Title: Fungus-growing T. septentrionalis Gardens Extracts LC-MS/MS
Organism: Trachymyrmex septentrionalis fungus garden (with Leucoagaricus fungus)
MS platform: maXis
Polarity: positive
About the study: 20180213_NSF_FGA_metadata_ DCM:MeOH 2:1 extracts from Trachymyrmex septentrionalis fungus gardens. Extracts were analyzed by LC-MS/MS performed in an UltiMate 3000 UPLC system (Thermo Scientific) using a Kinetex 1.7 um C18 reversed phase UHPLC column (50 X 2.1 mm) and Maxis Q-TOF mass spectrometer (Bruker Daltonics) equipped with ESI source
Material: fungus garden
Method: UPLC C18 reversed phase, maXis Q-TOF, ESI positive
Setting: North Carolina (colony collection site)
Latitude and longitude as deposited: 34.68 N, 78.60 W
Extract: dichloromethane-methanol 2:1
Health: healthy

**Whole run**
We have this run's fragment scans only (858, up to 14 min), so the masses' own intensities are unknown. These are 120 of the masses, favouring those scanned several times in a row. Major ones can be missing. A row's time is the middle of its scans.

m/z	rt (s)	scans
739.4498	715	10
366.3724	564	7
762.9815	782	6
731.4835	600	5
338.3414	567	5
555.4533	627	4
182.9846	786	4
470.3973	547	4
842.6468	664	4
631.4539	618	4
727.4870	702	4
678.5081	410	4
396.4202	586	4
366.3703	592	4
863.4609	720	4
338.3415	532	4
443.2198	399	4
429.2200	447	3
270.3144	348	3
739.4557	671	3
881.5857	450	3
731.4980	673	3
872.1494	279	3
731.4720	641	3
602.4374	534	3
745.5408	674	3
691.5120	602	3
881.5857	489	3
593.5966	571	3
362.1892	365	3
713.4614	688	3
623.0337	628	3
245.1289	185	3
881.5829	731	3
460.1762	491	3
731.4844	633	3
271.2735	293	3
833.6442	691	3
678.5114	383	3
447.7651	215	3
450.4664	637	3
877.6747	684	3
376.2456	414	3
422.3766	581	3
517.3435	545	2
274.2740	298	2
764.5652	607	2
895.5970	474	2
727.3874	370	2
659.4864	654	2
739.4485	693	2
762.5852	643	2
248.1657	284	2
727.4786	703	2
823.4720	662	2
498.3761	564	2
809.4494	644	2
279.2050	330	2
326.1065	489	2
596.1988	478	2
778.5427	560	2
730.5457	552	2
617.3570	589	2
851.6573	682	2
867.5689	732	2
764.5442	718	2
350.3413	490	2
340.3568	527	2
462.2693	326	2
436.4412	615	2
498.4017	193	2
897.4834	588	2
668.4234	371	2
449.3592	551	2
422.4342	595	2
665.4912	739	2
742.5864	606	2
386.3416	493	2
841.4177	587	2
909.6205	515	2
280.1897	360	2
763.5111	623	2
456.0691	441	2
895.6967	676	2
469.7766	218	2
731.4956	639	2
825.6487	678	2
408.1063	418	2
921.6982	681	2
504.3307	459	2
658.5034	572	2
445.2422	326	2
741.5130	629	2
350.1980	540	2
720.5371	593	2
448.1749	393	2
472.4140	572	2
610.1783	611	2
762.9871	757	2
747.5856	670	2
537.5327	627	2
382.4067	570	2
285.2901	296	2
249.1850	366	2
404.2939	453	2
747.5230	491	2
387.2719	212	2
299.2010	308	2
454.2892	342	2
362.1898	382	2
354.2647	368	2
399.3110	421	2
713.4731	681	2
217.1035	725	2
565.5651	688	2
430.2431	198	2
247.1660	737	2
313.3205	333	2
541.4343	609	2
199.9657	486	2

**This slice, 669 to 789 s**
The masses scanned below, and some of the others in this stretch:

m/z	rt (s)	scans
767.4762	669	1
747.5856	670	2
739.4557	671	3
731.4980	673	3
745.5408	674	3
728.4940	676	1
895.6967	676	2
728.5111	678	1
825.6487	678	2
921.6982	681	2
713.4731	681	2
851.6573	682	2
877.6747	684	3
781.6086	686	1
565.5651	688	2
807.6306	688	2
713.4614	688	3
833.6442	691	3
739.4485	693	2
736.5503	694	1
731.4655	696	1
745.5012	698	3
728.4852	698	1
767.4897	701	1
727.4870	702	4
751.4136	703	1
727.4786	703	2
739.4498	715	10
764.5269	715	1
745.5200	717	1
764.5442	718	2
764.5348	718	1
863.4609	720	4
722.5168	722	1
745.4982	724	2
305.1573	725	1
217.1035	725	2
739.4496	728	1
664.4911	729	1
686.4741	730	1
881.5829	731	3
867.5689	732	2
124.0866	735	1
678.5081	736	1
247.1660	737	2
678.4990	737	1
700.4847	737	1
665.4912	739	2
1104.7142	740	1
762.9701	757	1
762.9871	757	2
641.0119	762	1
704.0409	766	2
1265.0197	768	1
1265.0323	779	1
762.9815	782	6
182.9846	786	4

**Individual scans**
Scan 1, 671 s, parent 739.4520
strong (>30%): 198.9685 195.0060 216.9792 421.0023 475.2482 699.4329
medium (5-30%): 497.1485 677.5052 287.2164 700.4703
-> Tentative composition C38H69NaO10P+.

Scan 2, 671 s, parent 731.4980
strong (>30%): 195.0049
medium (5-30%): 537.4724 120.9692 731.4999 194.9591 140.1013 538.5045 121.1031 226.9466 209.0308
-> Tentative composition C41H73NaO7P+. Likely class: Glycerophospholipids.
Annotated peaks:
  120.9692 = C2H2O4P+
  731.4999 = precursor

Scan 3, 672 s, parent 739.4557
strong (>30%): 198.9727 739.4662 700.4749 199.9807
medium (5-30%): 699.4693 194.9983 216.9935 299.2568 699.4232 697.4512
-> Unknown.

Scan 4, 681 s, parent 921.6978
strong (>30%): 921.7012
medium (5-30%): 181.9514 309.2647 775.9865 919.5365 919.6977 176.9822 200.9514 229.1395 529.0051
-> Tentative composition C61H93O6+.

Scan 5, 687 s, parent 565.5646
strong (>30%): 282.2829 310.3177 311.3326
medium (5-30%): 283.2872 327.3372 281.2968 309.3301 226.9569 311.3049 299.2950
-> Tentative composition C36H73N2O2+. Much of the strong signal is not assigned to this ion.

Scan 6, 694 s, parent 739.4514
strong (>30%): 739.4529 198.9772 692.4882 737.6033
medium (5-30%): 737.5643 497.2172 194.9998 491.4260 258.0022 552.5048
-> Tentative composition C38H69NaO10P+.

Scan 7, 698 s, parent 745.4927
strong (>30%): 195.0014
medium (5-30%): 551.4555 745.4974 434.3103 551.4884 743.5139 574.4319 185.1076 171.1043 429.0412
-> Tentative composition C38H75NaO10P+. A better scan would help confirm this.

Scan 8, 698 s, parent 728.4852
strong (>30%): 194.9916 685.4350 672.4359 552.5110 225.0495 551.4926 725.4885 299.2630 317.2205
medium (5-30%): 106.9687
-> Tentative formulas, best first: C39H71NO9P+, score 0.08.

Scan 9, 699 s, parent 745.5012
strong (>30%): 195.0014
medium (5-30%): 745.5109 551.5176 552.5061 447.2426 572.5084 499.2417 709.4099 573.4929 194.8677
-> Tentative composition C38H75NaO10P+. A better scan would help confirm this.

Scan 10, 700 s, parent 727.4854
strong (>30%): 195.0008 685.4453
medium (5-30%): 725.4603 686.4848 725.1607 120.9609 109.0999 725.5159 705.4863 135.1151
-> Tentative composition C38H73NaO9P+. This ion alone may not settle the call.

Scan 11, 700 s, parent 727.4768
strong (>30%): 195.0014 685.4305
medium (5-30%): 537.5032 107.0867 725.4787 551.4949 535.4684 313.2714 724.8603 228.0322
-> Neutral losses: C3H6 to 685.4305. Low-mass fragments fit 107.0867 C8H11+.

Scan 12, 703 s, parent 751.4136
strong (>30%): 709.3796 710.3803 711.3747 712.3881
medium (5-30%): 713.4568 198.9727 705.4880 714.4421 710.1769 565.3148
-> Not annotated.

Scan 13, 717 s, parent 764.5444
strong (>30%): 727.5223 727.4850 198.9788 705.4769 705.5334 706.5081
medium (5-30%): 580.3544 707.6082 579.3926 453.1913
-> Tentative composition C40H79NO10P+.

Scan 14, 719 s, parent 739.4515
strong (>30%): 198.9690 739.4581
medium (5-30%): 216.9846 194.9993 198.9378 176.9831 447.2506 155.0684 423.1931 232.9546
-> Tentative composition C38H69NaO10P+.

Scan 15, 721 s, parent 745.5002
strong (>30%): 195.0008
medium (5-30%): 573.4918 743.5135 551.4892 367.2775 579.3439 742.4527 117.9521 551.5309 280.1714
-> Tentative composition C38H75NaO10P+.
Annotated peaks:
  573.4918 = C37H65O4+

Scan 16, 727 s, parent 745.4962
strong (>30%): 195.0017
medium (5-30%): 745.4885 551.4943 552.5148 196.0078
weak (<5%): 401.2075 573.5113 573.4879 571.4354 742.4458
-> Ion C38H75NaO10P+, likely [M+Na]+ of C38H75O10P; structure open. Likely class: Glycerophospholipids.
Annotated peaks:
  195.0017 = C3H9NaO6P+

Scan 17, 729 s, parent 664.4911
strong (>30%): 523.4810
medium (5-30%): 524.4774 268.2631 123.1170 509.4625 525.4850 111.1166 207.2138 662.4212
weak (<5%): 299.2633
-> Tentative composition C35H71NO8P+. This ion alone may not settle the call.

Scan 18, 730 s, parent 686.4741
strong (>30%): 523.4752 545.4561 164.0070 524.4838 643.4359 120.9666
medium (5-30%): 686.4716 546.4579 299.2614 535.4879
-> Probably PE 30:0, C35H70NO8P, as [M+Na]+.
Annotated peaks:
  299.2614 = C21H33N+•
  523.4752 = C33H63O4+
  535.4879 = C31H68O4P+
  545.4561 = C33H62NaO4+
  643.4359 = C33H65NaO8P+ loss of C2H5N
  686.4716 = precursor

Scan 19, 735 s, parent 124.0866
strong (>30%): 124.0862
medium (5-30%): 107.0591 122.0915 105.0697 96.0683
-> The ion is C6H10N3+. A better scan would help confirm this.

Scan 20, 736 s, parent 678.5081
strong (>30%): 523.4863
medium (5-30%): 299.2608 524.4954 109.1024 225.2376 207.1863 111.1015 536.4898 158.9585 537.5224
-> Tentative composition C36H73NO8P+. Likely class: Glycerophospholipids.
Annotated peaks:
  109.1024 = C8H13+
  299.2608 = C21H33N+•
  537.5224 = C35H69O3+

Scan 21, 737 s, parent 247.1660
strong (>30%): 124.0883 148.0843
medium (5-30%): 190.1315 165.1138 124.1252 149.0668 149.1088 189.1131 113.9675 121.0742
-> The ion is C12H19N6+. A better scan would help confirm this.
Annotated peaks:
  124.0883 = C6H10N3+
  165.1138 = C8H13N4+ loss of C4H6N2
  189.1131 = C10H13N4+ loss of C2H6N2

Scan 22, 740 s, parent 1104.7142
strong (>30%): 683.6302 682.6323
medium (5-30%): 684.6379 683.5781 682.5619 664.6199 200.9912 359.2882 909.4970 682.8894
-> [M+H]+ of C54H106NO19P; a weak lead is MIPC-D (C24), CCCCCCCCCCCCCCCCCCCCCC(O)C(O)C(=O)NC(COP(=O)(O)OC1C(O)C(O)C(O)C(O)C1OC1OC(CO)C(O)C(O)C1O)C(O)C(O)CCCCCCCCCCCCCC or something close to it. A better scan would help confirm this.
Annotated peaks:
  682.5619 = C40H76NO7+
  682.6323 = C42H84NO5+
  684.6379 = C42H87NO3P+
Ranked candidates for C54H106NO19P [M+H]+:
  MIPC-D (C24), CCCCCCCCCCCCCCCCCCCCCC(O)C(O)C(=O)NC(COP(=O)(O)OC1C(O)C(O)C(O)C(O)C1OC1OC(CO)C(O)C(O)C1O)C(O)C(O)CCCCCCCCCCCCCC, p=17%
  something else, p=83%

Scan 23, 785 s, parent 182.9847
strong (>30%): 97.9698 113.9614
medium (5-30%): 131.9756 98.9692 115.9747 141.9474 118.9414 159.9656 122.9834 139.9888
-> Reads as inorganic or metal-containing ion.

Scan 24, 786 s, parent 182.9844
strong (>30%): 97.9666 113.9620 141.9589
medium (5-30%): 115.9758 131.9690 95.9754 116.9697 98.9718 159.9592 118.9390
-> Reads as inorganic or metal-containing ion. A better scan would help confirm this.

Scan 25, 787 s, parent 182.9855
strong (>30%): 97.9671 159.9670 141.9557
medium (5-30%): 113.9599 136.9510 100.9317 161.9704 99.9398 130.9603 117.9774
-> Reads as inorganic or metal-containing ion.

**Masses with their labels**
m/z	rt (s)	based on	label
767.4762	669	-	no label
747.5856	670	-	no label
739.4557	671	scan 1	tentatively C38H69NaO10P+
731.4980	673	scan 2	tentatively C41H73NaO7P+
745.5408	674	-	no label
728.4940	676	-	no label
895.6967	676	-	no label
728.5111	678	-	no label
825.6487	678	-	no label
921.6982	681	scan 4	tentatively C61H93O6+
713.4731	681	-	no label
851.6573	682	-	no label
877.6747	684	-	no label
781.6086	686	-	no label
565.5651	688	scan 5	tentatively C36H73N2O2+ (the spectrum may be mixed)
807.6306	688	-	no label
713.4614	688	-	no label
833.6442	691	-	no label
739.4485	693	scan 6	tentatively C38H69NaO10P+
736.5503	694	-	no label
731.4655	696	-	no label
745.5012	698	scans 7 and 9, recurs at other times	tentatively C38H75NaO10P+ (perhaps background, or a peak's tail)
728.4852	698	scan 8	no label
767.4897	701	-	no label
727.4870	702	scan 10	tentatively C38H73NaO9P+
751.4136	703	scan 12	no label
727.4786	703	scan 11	no label
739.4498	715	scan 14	tentatively C38H69NaO10P+
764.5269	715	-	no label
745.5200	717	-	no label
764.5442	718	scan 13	tentatively C40H79NO10P+
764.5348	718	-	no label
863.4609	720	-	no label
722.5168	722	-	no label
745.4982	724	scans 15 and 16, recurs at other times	probably C38H75O10P [M+Na]+ (perhaps background, or a peak's tail)
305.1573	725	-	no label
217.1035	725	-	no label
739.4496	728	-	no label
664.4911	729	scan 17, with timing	probably [M+H]+ of the molecule that gives 686.4741 (likely PE 30:0)
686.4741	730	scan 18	likely PE 30:0, C35H70NO8P [M+Na]+
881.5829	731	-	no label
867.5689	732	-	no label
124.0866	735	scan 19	probably C6H10N3+
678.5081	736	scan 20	tentatively C36H73NO8P+
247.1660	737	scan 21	probably C12H19N6+
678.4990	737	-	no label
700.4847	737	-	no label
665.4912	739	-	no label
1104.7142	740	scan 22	tentatively MIPC-D (C24) or an isomer, C54H106NO19P [M+H]+
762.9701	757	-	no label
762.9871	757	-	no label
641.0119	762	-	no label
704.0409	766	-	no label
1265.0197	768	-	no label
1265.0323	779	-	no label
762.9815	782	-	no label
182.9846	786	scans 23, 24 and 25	probably an inorganic or metal-containing ion

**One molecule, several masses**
- At 730 s, 2 masses probably come from one molecule, likely PE 30:0 (C35H70NO8P): 686.4741 [M+Na]+ and 664.4911 [M+H]+.